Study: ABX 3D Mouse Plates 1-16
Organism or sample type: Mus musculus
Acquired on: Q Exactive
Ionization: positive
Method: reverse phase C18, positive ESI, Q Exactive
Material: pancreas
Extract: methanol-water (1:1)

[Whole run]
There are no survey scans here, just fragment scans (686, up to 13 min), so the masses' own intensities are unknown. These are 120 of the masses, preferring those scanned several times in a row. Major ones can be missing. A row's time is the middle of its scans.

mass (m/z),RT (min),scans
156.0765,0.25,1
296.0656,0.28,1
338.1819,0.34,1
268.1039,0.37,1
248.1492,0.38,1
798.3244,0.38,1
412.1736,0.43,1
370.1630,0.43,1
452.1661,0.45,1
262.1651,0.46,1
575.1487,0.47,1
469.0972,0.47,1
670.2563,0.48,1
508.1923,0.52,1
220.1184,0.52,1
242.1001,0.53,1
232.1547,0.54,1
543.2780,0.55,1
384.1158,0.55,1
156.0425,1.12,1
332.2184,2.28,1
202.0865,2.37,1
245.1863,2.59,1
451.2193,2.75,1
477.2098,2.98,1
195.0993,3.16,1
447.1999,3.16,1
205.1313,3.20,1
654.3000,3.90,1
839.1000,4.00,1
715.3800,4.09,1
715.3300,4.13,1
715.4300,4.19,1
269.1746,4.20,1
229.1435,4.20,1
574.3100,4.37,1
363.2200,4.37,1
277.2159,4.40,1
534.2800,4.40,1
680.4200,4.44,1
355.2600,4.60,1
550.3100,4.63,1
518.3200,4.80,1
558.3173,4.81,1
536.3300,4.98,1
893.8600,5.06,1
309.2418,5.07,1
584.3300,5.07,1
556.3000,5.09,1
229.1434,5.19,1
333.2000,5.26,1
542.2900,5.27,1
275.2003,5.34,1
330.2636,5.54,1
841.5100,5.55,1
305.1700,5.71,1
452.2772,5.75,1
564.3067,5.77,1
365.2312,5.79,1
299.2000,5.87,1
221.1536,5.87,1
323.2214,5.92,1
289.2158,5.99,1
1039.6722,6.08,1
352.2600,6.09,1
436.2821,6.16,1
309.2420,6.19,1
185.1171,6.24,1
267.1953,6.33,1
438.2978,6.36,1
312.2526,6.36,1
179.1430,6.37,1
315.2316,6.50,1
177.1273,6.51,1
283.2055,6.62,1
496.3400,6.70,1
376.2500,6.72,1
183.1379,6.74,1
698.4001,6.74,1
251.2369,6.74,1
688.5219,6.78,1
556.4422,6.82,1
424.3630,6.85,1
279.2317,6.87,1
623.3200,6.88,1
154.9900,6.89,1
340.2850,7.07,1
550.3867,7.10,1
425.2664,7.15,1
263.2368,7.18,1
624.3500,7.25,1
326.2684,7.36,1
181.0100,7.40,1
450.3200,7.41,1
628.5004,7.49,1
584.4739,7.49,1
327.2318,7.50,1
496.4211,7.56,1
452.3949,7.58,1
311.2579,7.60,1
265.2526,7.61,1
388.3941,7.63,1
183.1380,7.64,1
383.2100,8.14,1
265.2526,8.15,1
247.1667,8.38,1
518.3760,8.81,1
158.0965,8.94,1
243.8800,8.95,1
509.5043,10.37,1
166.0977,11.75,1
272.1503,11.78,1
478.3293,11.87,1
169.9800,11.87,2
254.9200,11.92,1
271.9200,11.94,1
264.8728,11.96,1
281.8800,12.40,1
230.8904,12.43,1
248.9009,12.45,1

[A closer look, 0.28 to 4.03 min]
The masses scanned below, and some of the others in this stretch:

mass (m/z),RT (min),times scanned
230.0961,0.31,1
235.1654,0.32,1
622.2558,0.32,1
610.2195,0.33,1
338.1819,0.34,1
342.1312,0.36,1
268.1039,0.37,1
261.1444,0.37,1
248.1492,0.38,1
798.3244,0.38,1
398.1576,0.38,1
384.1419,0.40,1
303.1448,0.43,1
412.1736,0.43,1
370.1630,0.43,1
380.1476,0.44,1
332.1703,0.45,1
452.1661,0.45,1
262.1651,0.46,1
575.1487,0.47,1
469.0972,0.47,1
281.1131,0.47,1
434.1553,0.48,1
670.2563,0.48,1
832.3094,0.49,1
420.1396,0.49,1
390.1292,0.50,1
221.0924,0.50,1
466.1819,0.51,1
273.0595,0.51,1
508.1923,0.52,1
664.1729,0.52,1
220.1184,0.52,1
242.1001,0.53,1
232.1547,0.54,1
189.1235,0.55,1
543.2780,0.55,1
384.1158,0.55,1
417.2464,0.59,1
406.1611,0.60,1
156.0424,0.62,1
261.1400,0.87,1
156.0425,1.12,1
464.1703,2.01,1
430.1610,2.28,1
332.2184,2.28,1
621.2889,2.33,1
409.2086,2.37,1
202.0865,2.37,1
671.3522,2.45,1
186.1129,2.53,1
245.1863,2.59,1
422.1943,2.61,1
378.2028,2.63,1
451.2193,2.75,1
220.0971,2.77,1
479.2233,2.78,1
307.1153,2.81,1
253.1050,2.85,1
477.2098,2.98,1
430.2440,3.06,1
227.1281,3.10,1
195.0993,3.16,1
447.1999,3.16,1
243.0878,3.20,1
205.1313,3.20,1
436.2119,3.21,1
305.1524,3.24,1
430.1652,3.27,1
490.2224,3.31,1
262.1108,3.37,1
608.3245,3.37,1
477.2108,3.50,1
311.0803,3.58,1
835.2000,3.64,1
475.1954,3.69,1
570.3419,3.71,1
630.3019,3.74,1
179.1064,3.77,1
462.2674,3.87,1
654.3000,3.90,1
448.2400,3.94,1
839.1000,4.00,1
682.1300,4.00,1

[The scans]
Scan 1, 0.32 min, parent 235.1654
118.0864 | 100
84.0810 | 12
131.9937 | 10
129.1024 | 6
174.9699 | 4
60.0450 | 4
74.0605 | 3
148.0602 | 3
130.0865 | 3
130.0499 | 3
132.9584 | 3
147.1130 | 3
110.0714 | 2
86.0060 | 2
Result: Composition C10H23N2O4+; not identified further. Estimated probability 0.96.
Fragment ions: 84.0810: C5H10N+ loss of C5H13NO4; 118.0864: C5H12NO2+ loss of C5H11NO2; 129.1024: C6H13N2O+ loss of C4H10O3

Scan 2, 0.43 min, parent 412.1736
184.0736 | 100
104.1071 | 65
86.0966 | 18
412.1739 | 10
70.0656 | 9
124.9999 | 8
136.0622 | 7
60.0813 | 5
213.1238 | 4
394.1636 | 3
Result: Tentatively the lipid LPC 8:2;O2 (C16H30NO9P, [M+H]+). Estimated probability 0.62.
Fragment ions: 60.0813: C3H10N+; 70.0656: C4H8N+; 86.0966: C5H12N+; 104.1071: C5H14NO+; 124.9999: C2H6O4P+; 184.0736: C5H15NO4P+; 412.1739: C16H31NO9P+ precursor

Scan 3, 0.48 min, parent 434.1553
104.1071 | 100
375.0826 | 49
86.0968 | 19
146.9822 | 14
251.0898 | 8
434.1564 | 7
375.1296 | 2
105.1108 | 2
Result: Appears at about the same time as scan 2, and the two masses fit one molecule, C16H30NO9P, as [M+H]+ there and [M+Na]+ here. Tentatively the lipid LPC 8:2;O2 (C16H30NO9P, [M+Na]+). Another ion of the same compound would help confirm this. Estimated probability 0.58.
Fragment ions: 86.0968: C5H12N+; 104.1071: C5H14NO+; 146.9822: C2H5NaO4P+; 251.0898: C11H16NaO5+ loss of C5H14NO4P; 375.0826: C13H21NaO9P+ loss of C3H9N; 434.1564: C16H30NNaO9P+ precursor

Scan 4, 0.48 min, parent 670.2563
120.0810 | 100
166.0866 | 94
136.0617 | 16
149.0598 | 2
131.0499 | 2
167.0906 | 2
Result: Small ions: 136.0617 C5H6N5+, 120.0810 C8H10N+. Commonly read as 136.0617 (protonated adenine), 120.0810 (phenylalanine immonium), though other structures fit.

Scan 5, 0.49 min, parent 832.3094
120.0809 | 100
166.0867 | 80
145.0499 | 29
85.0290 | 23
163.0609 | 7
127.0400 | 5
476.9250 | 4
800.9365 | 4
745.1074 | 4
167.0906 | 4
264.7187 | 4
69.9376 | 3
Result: Tentative composition C33H54NO23+. Estimated probability 0.59.
Fragment ions: 85.0290: C4H5O2+; 120.0809: C8H10N+; 127.0400: C6H7O3+; 145.0499: C6H9O4+; 163.0609: C6H11O5+; 166.0867: C9H12NO2+

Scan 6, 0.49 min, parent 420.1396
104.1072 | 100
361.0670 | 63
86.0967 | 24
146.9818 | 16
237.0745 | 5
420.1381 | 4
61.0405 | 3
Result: Tentative composition C17H23N3NaO8+. Another ion of the same compound would help confirm this. Estimated probability 0.72.
Fragment ions: 86.0967: C5H12N+; 104.1072: C5H14NO+; 420.1381: C17H23N3NaO8+ precursor

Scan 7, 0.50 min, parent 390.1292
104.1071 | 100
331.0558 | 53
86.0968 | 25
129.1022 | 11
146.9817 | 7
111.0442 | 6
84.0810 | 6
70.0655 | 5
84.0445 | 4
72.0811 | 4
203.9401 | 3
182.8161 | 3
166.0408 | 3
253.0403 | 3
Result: Tentative composition C16H21N3NaO7+. Another ion of the same compound would help confirm this. Estimated probability 0.54.
Fragment ions: 70.0655: C4H8N+; 84.0810: C5H10N+; 86.0968: C5H12N+; 104.1071: C5H14NO+; 111.0442: C6H7O2+; 129.1022: C6H13N2O+

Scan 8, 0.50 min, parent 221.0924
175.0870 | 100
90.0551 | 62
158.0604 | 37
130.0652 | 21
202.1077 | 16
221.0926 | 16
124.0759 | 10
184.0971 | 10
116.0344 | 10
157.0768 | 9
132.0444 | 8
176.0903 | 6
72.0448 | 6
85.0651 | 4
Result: [M+H]+ of C11H12N2O3; best candidate, uncertain: Oxindolylalanine, NC(CC1C(=O)Nc2ccccc21)C(=O)O. Estimated probability 0.56.
Ranked candidates for C11H12N2O3 [M+H]+: 56% Oxindolylalanine, NC(CC1C(=O)Nc2ccccc21)C(=O)O; 4% 2-(3-amino-2-oxo-3,4-dihydro-1H-quinolin-4-yl)acetic acid, NC1C(=O)Nc2ccccc2C1CC(=O)O; 4% 2-amino-3-(3-hydroxyindol-3-yl)propanoic acid, NC(CC1(O)C=Nc2ccccc21)C(=O)O; 4% O=C(O)C1CC2(O)c3ccccc3NC2N1; 32% other
Fragment ions: 72.0448: C3H6NO+ loss of C8H7NO2; 85.0651: C5H9O+ loss of C6H4N2O2; 90.0551: C3H8NO2+ loss of C8H5NO; 116.0344: C4H6NO3+ loss of C7H7N; 124.0759: C7H10NO+ loss of C4H3NO2; 130.0652: C9H8N+ loss of C2H5NO3; 132.0444: C8H6NO+ loss of C3H7NO2; 157.0768: C10H9N2+ loss of CH2O2 + H2O; 158.0604: C10H8NO+ loss of CH5NO2; 175.0870: C10H11N2O+ loss of CH2O2; 221.0926: C11H13N2O3+ precursor

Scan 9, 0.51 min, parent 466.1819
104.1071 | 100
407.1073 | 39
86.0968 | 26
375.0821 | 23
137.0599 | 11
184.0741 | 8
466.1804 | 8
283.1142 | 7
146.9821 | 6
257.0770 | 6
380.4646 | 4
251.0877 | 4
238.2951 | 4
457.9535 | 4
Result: Tentatively the lipid LPC 9:1;O3 (C17H34NO10P, [M+Na]+). Estimated probability 0.80.
Fragment ions: 86.0968: C5H12N+; 104.1071: C5H14NO+; 137.0599: C8H9O2+; 146.9821: C2H5NaO4P+; 283.1142: C12H20NaO6+ loss of C5H14NO4P; 407.1073: C14H25NaO10P+ loss of C3H9N; 466.1804: C17H34NNaO10P+ precursor

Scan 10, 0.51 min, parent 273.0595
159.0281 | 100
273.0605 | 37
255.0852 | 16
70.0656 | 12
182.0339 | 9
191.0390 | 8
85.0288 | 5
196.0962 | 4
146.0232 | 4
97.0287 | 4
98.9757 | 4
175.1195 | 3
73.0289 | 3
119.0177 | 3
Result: Likely formula C10H10N4O4 ([M+Na]+, ion C10H10N4NaO4+). Estimated probability 0.76.
Ranked candidates for C10H10N4O4 [M+Na]+: 9% O=c1[nH]cnc2c1ncn2C1OC(CO)C2OC21; 3% O=c1[nH]cnc2c1ncn2C1OC(CO)=CC1O; 88% other
Fragment ions: 70.0656: C4H8N+; 85.0288: C4H5O2+ loss of C6H5N4NaO2; 159.0281: C5H4N4NaO+ loss of C5H6O3; 273.0605: C10H10N4NaO4+ precursor

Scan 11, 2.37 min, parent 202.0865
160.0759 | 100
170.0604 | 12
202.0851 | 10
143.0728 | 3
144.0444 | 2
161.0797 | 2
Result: Composition C12H12NO2+; not identified further. Estimated probability 1.00. Likely class: Indoles and derivatives.
Fragment ions: 160.0759: C10H10NO+ loss of C2H2O; 170.0604: C11H8NO+ loss of CH4O; 202.0851: C12H12NO2+ precursor

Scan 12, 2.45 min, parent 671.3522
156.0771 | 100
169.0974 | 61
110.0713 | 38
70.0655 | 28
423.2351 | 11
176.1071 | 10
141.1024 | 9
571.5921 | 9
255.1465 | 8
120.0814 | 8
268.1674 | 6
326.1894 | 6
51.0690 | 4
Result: Likely formula C32H46N8O8 ([M+H]+, ion C32H47N8O8+). Estimated probability 0.92.
Ranked candidates for C32H46N8O8 [M+H]+: 11% CC(NC(=O)C1CCCN1C(=O)C(Cc1ccccc1)NC(=O)C(N)C(C)O)C(=O)NC(C(=O)NC(Cc1cnc[nH]1)C(=O)O)C(C)C (in silico); 4% CC(NC(=O)C1CCCN1C(=O)C(NC(=O)C(N)Cc1ccccc1)C(C)O)C(=O)NC(C(=O)NC(Cc1cnc[nH]1)C(=O)O)C(C)C (in silico); 85% other
Fragment ions: 70.0655: C4H8N+; 110.0713: C5H8N3+; 120.0814: C8H10N+; 141.1024: C7H13N2O+; 156.0771: C6H10N3O2+; 169.0974: C8H13N2O2+; 176.1071: C11H14NO+; 326.1894: C24H24N+; 423.2351: C19H31N6O5+

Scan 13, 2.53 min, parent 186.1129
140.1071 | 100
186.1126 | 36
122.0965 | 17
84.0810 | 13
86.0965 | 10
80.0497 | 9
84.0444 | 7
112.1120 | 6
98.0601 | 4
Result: Composition C9H16NO3+; not identified further. Estimated probability 1.00. Likely class: Carboxylic acids and derivatives.
Fragment ions: 80.0497: C5H6N+ loss of C4H10O3; 84.0444: C4H6NO+ loss of C5H10O2; 84.0810: C5H10N+ loss of C4H6O3; 86.0965: C5H12N+ loss of C4H4O3; 112.1120: C7H14N+ loss of C2H2O3; 122.0965: C8H12N+ loss of CH2O2 + H2O; 140.1071: C8H14NO+ loss of CH2O2; 186.1126: C9H16NO3+ precursor

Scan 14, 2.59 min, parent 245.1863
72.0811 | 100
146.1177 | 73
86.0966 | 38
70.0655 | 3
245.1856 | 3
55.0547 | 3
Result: Likely formula C12H24N2O3 ([M+H]+, ion C12H25N2O3+). Estimated probability 1.00. Likely class: Carboxylic acids and derivatives.
Fragment ions: 72.0811: C4H10N+ loss of C8H15NO3; 86.0966: C5H12N+ loss of C7H13NO3; 146.1177: C7H16NO2+ loss of C5H9NO; 245.1856: C12H25N2O3+ precursor

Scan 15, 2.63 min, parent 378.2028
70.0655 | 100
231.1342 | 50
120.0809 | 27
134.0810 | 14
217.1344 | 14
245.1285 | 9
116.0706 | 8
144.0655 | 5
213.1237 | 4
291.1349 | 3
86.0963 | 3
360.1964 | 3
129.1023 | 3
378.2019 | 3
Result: Likely formula C19H27N3O5 ([M+H]+, ion C19H28N3O5+). Estimated probability 0.99.
Fragment ions: 70.0655: C4H8N+; 116.0706: C5H10NO2+; 120.0809: C8H10N+; 134.0810: C5H12NO3+; 144.0655: C6H10NO3+; 217.1344: C13H17N2O+ loss of C6H11NO4; 231.1342: C10H19N2O4+ loss of C9H9NO; 245.1285: C14H17N2O2+ loss of C5H11NO3; 378.2019: C19H28N3O5+ precursor

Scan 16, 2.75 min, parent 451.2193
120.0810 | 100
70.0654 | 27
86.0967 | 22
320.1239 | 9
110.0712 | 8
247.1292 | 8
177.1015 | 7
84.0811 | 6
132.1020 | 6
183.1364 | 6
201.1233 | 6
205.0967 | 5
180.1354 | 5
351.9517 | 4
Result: Likely formula C21H30N4O7 ([M+H]+, ion C21H31N4O7+). Estimated probability 0.96. Likely class: Polypeptides.
Ranked candidates for C21H30N4O7 [M+H]+: 12% CCC(C)C(NC(=O)C(CC(=O)O)NC(=O)CNC(=O)C(N)Cc1ccccc1)C(=O)O (in silico); 3% CC(C)CC(NC(=O)C(CC(=O)O)NC(=O)CNC(=O)C(N)Cc1ccccc1)C(=O)O (in silico); 85% other
Fragment ions: 70.0654: C4H8N+; 84.0811: C5H10N+; 86.0967: C5H12N+; 110.0712: C5H8N3+; 120.0810: C8H10N+; 132.1020: C6H14NO2+; 177.1015: C10H13N2O+; 180.1354: C6H18N3O3+; 201.1233: C9H17N2O3+; 205.0967: C11H13N2O2+; 247.1292: C10H19N2O5+; 320.1239: C15H18N3O5+ loss of C6H13NO2

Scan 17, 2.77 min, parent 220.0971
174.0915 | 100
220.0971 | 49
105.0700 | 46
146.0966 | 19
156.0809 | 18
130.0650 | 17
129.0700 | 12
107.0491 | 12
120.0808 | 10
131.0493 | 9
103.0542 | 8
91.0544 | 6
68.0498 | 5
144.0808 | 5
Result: Composition C12H14NO3+; not identified further. Estimated probability 0.99. Likely class: Carboxylic acids and derivatives.
Fragment ions: 68.0498: C4H6N+ loss of C8H8O3; 91.0544: C7H7+ loss of C5H7NO3; 103.0542: C8H7+ loss of C4H7NO3; 105.0700: C8H9+ loss of C4H5NO3; 107.0491: C7H7O+ loss of C5H7NO2; 120.0808: C8H10N+ loss of C4H4O3; 129.0700: C10H9+ loss of C2H5NO3; 130.0650: C9H8N+ loss of C3H6O3; 131.0493: C9H7O+ loss of C3H7NO2; 144.0808: C10H10N+ loss of C2H4O3; 146.0966: C10H12N+ loss of C2H2O3; 156.0809: C11H10N+ loss of CH2O2 + H2O; 174.0915: C11H12NO+ loss of CH2O2; 220.0971: C12H14NO3+ precursor

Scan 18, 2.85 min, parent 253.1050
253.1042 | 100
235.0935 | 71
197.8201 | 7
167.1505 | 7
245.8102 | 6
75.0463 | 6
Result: Tentative composition C11H18NaO5+. Estimated probability 0.64.
Fragment ions: 235.0935: C11H16NaO4+ loss of H2O; 253.1042: C11H18NaO5+ precursor

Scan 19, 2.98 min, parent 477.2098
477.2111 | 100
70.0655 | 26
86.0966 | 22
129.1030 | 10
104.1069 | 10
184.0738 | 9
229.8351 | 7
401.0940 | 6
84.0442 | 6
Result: Small ions: 129.1030 C6H13N2O+, 104.1069 C5H14NO+, 86.0966 C5H12N+, 84.0442 C4H6NO+, 70.0655 C4H8N+. Commonly read as 104.1069 (choline), 84.0442 (glutamate or glutamine fragment), 70.0655 (proline immonium), though other structures fit.

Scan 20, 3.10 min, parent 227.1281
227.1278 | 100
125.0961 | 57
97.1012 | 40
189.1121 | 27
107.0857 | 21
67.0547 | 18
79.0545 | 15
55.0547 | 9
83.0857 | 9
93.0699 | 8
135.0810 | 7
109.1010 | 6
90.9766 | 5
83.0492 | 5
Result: Composition C12H19O4+; not identified further. Estimated probability 1.00.
Fragment ions: 55.0547: C4H7+ loss of C8H12O4; 67.0547: C5H7+ loss of C7H12O4; 79.0545: C6H7+ loss of C6H12O4; 83.0492: C5H7O+ loss of C7H12O3; 83.0857: C6H11+ loss of C6H8O4; 93.0699: C7H9+ loss of C5H10O4; 97.1012: C7H13+ loss of C5H6O4; 107.0857: C8H11+ loss of C4H8O4; 109.1010: C8H13+ loss of C4H6O4; 125.0961: C8H13O+ loss of C4H6O3; 135.0810: C9H11O+ loss of C3H8O3; 189.1121: C9H17O4+ loss of C3H2; 227.1278: C12H19O4+ precursor

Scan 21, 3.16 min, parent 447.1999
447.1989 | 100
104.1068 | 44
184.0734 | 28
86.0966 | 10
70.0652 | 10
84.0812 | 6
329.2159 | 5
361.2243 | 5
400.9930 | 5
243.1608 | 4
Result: Small ions: 104.1068 C5H14NO+, 86.0966 C5H12N+, 84.0812 C5H10N+, 70.0652 C4H8N+. Commonly read as 104.1068 (choline), 70.0652 (proline immonium), though other structures fit.

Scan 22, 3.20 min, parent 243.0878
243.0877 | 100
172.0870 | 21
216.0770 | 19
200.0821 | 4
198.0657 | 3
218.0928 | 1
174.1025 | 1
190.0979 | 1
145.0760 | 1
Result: lumichrome, C12H10N4O2, [M+H]+, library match (level 2). SMILES Cc1cc2nc3nc(O)nc(O)c3nc2cc1C. Belongs to Organoheterocyclic compounds / Pteridines and derivatives.
Fragment ions: 172.0870: C10H10N3+ loss of C2HNO2; 198.0657: C11H8N3O+ loss of CH3NO; 200.0821: C11H10N3O+ loss of HNCO; 216.0770: C11H10N3O2+ loss of HCN; 243.0877: C12H11N4O2+ precursor

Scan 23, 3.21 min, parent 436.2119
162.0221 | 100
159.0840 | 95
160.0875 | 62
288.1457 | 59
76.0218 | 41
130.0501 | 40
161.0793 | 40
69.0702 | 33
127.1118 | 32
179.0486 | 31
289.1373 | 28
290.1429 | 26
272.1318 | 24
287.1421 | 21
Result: Likely formula C18H33N3O7S ([M+H]+, ion C18H34N3O7S+). Estimated probability 0.85. Likely class: Carboxylic acids and derivatives. This scan alone may not settle the call.
Fragment ions: 69.0702: C5H9+; 76.0218: C2H6NS+; 127.1118: C8H15O+; 130.0501: C5H8NO3+; 159.0840: C8H15OS+; 160.0875: C9H10N3+; 162.0221: C5H8NO3S+; 272.1318: C13H22NO3S+ loss of C5H12N2O4; 287.1421: C13H23N2O3S+ loss of C5H11NO4; 288.1457: C13H22NO6+ loss of C5H12N2OS; 289.1373: C16H21N2OS+; 290.1429: C13H24NO4S+ loss of C5H10N2O3

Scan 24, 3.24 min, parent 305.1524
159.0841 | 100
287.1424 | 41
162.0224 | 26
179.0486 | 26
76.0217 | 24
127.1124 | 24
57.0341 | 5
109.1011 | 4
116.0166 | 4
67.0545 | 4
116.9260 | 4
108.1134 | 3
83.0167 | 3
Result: Likely formula C13H24N2O4S ([M+H]+, ion C13H25N2O4S+). Estimated probability 0.91. Likely class: Carboxylic acids and derivatives.
Ranked candidates for C13H24N2O4S [M+H]+: 22% CCCCCC(=O)CCSCC(N)C(=O)NCC(=O)O (in silico); 78% other
Fragment ions: 57.0341: C3H5O+; 67.0545: C5H7+; 76.0217: C2H6NS+; 109.1011: C8H13+ loss of C5H12N2O4S; 116.0166: C4H6NOS+ loss of C9H19NO3; 127.1124: C8H15O+ loss of C5H10N2O3S; 159.0841: C8H15OS+ loss of C5H10N2O3; 162.0224: C5H8NO3S+ loss of C8H17NO; 179.0486: C5H11N2O3S+ loss of C8H14O; 287.1424: C13H23N2O3S+ loss of H2O

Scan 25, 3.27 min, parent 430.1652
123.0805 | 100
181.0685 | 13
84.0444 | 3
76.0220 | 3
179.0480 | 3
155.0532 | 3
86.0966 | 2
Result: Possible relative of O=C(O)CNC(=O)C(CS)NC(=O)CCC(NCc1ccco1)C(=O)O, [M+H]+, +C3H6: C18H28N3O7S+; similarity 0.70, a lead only. Formula candidates: C18H28N3O7S+, score 0.08. Small ions: 123.0805 C8H11O+.

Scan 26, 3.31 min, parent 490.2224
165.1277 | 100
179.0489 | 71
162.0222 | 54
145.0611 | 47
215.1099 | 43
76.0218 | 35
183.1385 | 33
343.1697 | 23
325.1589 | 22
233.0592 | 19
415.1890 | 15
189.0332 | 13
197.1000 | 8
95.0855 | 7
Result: Likely formula C21H35N3O8S ([M+H]+, ion C21H36N3O8S+). Estimated probability 0.79. Likely class: Carboxylic acids and derivatives.
Fragment ions: 76.0218: C2H6NS+; 95.0855: C7H11+; 145.0611: C5H9N2O3+; 162.0222: C5H8NO3S+; 165.1277: C11H17O+; 183.1385: C11H19O2+; 197.1000: C11H17OS+; 215.1099: C11H19O2S+; 325.1589: C16H25N2O3S+ loss of C5H11NO5; 343.1697: C16H27N2O4S+ loss of C5H9NO4; 415.1890: C19H31N2O6S+ loss of C2H5NO2

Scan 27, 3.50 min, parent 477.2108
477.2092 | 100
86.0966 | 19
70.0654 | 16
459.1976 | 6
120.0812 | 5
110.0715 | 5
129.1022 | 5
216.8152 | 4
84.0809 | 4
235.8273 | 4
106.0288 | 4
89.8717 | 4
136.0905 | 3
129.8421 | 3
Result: Formula candidates: C27H27F2N4O2+, score 0.25. Small ions: 129.1022 C6H13N2O+, 120.0812 C8H10N+, 110.0715 C5H8N3+, 86.0966 C5H12N+, 84.0809 C5H10N+, 70.0654 C4H8N+. Commonly read as 120.0812 (phenylalanine immonium), 110.0715 (histidine immonium), 86.0966 (leucine or isoleucine immonium), though other structures fit.

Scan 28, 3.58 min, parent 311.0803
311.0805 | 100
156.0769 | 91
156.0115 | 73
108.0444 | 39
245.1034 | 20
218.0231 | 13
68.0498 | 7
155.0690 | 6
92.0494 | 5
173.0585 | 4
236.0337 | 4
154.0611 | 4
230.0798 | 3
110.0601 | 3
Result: C12H14N4O4S, seen as [M+H]+. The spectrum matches Sulfadimethoxine, COc1cc(NS(=O)(=O)c2ccc(N)cc2)nc(OC)n1 (MSI level 2). Ambiguous: Sulfadoxine (COc1ncnc(NS(=O)(=O)c2ccc(N)cc2)c1OC) fits too. (Benzenoids > Benzene and substituted derivatives).
Fragment ions: 92.0494: C6H6N+; 108.0444: C6H6NO+; 110.0601: C6H8NO+; 154.0611: C6H8N3O2+ loss of C6H7NO2S; 156.0115: C6H6NO2S+ loss of C6H9N3O2; 156.0769: C6H10N3O2+ loss of C6H5NO2S; 218.0231: C6H8N3O4S+ loss of C6H7N; 245.1034: C12H13N4O2+ loss of H2O2S; 311.0805: C12H15N4O4S+ precursor

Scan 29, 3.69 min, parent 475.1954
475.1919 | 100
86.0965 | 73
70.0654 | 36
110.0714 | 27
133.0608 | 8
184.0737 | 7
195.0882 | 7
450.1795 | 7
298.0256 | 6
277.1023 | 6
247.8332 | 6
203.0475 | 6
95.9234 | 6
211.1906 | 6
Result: Small ions: 110.0714 C5H8N3+, 86.0965 C5H12N+, 70.0654 C4H8N+. Commonly read as 110.0714 (histidine immonium), 70.0654 (proline immonium), though other structures fit.

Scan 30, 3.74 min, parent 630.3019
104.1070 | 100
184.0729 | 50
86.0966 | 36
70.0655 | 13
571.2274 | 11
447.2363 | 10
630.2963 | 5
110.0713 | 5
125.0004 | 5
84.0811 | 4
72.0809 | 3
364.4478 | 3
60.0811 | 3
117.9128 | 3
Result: Formula candidates: C32H44N3O10+, score 0.13. Mass differences fit C3H9N to 571.2274. Small ions: 104.1070 C5H14NO+, 86.0966 C5H12N+, 70.0655 C4H8N+. Commonly read as 104.1070 (choline), though other structures fit.

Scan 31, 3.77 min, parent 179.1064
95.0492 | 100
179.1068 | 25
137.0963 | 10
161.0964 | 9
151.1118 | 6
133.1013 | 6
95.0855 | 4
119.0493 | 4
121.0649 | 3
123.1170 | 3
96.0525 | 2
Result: Composition C11H15O2+; not identified further. Estimated probability 1.00.
Fragment ions: 95.0492: C6H7O+ loss of C5H8O; 95.0855: C7H11+ loss of C4H4O2; 133.1013: C10H13+ loss of CH2O2; 137.0963: C9H13O+ loss of C2H2O; 151.1118: C10H15O+ loss of CO; 161.0964: C11H13O+ loss of H2O; 179.1068: C11H15O2+ precursor

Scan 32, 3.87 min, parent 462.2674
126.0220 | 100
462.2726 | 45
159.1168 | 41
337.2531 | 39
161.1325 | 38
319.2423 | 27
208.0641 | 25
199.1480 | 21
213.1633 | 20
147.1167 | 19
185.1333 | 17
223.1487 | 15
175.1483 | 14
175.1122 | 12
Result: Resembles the [M+H-2H2O]+ spectrum of taurohyocholic acid (CC(CCC(=O)NCCS(=O)(=O)O)C1CCC2C3C(O)C(O)C4CC(O)CCC4(C)C3CCC12C, m/z 480.2778); the precursor differs by -H2O. That gives C26H40NO4S+. The scaffold is a hypothesis.
Fragment ions: 126.0220: C2H8NO3S+; 147.1167: C11H15+; 159.1168: C12H15+; 161.1325: C12H17+; 175.1122: C12H15O+; 175.1483: C13H19+; 185.1333: C14H17+; 199.1480: C15H19+; 208.0641: C7H14NO4S+; 213.1633: C16H21+; 223.1487: C17H19+; 319.2423: C24H31+; 337.2531: C24H33O+ loss of C2H7NO3S; 462.2726: C26H40NO4S+ precursor

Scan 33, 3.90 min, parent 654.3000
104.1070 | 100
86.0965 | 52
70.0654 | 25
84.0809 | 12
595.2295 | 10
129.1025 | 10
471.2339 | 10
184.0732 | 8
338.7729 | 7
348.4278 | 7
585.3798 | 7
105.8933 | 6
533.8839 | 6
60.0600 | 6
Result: Small ions: 129.1025 C6H13N2O+, 104.1070 C5H14NO+, 86.0965 C5H12N+, 84.0809 C5H10N+, 70.0654 C4H8N+. Commonly read as 104.1070 (choline), 70.0654 (proline immonium), though other structures fit.

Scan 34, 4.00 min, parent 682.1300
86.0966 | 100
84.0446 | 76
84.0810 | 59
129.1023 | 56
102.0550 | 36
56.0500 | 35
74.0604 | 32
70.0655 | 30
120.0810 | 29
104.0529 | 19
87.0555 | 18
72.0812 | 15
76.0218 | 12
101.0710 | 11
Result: Small ions: 129.1023 C6H13N2O+, 120.0810 C8H10N+, 102.0550 C4H8NO2+, 101.0710 C4H9N2O+, 87.0555 C3H7N2O+, 86.0966 C5H12N+, 84.0810 C5H10N+, 84.0446 C4H6NO+, 74.0604 C3H8NO+, 72.0812 C4H10N+, 70.0655 C4H8N+, 56.0500 C3H6N+. Commonly read as 120.0810 (phenylalanine immonium), 86.0966 (leucine or isoleucine immonium), 84.0810 (lysine or pipecolate immonium), though other structures fit.

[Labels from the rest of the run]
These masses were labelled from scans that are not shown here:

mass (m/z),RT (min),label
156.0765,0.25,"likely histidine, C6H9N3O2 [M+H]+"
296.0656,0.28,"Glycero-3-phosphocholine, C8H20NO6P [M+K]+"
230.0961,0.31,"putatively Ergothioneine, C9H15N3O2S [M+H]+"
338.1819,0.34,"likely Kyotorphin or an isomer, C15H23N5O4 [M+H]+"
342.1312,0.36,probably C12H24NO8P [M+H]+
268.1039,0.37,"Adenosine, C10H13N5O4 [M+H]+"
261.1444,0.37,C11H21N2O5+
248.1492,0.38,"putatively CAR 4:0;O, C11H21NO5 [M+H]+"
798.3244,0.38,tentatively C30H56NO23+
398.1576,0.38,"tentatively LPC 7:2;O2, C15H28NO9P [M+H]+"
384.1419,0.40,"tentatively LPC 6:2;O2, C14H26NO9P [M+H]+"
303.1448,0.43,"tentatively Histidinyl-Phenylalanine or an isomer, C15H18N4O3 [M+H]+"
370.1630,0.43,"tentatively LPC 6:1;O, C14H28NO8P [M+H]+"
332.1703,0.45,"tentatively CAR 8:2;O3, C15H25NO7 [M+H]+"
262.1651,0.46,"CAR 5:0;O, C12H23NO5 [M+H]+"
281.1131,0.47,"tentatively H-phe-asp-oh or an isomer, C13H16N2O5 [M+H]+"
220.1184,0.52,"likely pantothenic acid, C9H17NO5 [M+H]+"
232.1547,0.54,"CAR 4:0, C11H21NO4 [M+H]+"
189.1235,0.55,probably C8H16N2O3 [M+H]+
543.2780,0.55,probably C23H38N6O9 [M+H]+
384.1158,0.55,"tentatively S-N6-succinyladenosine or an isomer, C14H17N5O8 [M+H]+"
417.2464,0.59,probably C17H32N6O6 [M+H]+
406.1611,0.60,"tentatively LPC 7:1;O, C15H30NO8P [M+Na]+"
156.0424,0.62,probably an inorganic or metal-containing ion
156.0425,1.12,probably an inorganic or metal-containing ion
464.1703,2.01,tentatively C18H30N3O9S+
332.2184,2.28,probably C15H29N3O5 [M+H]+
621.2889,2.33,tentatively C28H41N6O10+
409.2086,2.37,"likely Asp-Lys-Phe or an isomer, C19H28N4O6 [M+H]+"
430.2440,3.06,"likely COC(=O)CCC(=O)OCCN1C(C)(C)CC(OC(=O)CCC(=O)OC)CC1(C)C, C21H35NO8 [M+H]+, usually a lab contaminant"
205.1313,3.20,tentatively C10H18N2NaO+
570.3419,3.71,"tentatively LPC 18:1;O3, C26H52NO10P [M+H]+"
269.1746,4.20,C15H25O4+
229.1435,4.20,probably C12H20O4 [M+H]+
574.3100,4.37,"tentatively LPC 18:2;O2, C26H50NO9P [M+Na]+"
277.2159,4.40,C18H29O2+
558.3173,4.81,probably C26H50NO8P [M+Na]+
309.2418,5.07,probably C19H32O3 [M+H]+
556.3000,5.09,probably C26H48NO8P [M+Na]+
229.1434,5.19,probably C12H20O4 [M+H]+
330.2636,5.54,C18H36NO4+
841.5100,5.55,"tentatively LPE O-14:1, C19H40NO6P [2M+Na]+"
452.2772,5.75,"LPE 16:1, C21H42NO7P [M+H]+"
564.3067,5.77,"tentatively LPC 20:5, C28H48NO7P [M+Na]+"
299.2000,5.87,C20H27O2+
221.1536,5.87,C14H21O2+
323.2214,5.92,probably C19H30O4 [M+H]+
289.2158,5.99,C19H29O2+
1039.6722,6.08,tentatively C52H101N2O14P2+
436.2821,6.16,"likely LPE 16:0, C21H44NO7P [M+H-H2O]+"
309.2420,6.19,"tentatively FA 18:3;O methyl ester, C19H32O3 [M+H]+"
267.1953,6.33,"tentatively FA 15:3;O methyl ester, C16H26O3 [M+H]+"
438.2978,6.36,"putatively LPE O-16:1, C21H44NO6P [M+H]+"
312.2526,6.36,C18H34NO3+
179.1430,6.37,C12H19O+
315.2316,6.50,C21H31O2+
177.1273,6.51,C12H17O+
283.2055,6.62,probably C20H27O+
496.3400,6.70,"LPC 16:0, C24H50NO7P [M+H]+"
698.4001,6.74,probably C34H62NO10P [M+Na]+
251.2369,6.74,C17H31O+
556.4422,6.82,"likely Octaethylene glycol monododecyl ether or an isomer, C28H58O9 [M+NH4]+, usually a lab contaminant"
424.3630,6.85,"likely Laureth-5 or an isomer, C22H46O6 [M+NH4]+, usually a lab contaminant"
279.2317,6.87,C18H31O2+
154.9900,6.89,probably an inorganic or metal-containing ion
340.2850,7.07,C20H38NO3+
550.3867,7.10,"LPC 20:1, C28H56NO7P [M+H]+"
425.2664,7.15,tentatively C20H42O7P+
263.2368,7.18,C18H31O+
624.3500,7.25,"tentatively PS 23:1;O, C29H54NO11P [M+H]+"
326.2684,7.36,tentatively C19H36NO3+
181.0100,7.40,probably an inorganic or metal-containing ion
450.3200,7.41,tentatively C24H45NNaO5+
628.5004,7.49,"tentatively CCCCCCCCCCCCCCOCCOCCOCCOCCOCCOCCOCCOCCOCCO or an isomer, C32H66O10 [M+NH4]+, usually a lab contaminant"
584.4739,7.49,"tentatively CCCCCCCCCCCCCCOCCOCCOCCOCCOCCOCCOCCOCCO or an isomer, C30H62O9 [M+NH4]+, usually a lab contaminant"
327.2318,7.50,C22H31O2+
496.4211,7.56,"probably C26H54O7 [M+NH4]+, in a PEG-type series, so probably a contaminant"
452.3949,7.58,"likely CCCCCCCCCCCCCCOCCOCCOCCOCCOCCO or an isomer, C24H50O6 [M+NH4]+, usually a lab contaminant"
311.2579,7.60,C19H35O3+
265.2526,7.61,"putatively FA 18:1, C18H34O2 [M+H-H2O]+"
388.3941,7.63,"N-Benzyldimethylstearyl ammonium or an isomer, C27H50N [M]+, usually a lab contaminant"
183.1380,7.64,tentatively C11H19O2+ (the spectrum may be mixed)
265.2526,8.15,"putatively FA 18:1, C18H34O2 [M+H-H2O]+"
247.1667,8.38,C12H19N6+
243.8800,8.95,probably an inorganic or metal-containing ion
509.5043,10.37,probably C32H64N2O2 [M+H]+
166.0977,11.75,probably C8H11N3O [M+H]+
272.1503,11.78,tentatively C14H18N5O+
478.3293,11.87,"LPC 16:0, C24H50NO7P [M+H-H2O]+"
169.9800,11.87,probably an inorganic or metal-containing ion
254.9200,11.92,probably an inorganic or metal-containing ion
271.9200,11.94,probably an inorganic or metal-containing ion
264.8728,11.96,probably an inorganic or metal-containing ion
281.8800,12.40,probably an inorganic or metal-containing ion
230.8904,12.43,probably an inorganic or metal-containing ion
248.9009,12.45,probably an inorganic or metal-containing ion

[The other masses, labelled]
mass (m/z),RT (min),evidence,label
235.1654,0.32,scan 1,C10H23N2O4+
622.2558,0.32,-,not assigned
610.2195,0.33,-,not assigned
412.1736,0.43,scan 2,"tentatively LPC 8:2;O2, C16H30NO9P [M+H]+"
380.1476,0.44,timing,probably [M+H-H2O]+ of the molecule that gives 398.1576 (tentatively LPC 7:2;O2)
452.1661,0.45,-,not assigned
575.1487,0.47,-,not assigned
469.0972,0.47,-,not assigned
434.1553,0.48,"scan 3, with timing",probably [M+Na]+ of the molecule that gives 412.1736 (tentatively LPC 8:2;O2)
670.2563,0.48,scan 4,not assigned
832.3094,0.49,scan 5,tentatively C33H54NO23+
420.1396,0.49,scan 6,tentatively C17H23N3NaO8+
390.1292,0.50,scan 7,tentatively C16H21N3NaO7+
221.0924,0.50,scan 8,"tentatively Oxindolylalanine, C11H12N2O3 [M+H]+"
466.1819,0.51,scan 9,"tentatively LPC 9:1;O3, C17H34NO10P [M+Na]+"
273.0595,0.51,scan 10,probably C10H10N4O4 [M+Na]+
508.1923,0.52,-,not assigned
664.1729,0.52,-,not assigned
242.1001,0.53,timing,probably [M+Na]+ of the molecule that gives 220.1184 (likely pantothenic acid)
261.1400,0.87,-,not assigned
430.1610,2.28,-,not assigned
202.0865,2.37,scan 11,C12H12NO2+
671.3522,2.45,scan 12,probably C32H46N8O8 [M+H]+
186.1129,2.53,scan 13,C9H16NO3+
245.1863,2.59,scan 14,probably C12H24N2O3 [M+H]+
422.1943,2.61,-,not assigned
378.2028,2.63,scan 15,probably C19H27N3O5 [M+H]+
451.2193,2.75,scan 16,probably C21H30N4O7 [M+H]+
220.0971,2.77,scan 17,C12H14NO3+
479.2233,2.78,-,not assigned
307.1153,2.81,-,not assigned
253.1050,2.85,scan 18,tentatively C11H18NaO5+
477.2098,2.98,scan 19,not assigned
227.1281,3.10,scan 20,C12H19O4+
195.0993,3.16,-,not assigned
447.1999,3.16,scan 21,not assigned
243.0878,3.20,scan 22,"putatively lumichrome, C12H10N4O2 [M+H]+"
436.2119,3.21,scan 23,probably C18H33N3O7S [M+H]+
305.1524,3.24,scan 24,probably C13H24N2O4S [M+H]+
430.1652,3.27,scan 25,not assigned
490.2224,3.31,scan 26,probably C21H35N3O8S [M+H]+
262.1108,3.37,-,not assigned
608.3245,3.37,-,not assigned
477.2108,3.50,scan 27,not assigned
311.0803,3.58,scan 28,"putatively Sulfadimethoxine or an isomer, C12H14N4O4S [M+H]+, often an added standard"
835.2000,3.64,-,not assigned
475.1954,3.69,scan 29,not assigned
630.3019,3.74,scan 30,not assigned
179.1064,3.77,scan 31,C11H15O2+
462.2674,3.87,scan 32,C26H40NO4S+
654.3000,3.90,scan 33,not assigned
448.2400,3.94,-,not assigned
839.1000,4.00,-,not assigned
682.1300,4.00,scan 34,not assigned
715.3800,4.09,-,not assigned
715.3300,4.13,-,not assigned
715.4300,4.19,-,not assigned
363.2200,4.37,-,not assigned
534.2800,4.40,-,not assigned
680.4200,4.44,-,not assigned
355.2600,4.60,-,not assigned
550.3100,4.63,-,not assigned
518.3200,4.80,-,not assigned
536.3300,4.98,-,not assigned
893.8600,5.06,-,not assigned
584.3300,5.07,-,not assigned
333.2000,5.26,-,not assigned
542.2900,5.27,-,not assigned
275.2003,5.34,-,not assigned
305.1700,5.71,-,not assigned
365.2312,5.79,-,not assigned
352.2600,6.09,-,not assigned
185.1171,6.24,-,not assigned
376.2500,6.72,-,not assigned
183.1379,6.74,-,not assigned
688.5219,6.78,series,"likely a PEG-type polymer or detergent, one of a series 44.026 Da apart in neutral mass"
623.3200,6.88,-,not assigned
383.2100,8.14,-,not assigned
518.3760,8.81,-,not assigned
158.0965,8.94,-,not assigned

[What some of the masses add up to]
- At 0.38 min, 2 masses probably come from one molecule, tentatively LPC 7:2;O2 (C15H28NO9P): 398.1576 [M+H]+ and 380.1476 [M+H-H2O]+.
- At 0.43 min, 2 masses probably come from one molecule, tentatively LPC 8:2;O2 (C16H30NO9P): 412.1736 [M+H]+ and 434.1553 [M+Na]+.
- At 0.52 min, 2 masses probably come from one molecule, likely pantothenic acid (C9H17NO5): 220.1184 [M+H]+ and 242.1001 [M+Na]+.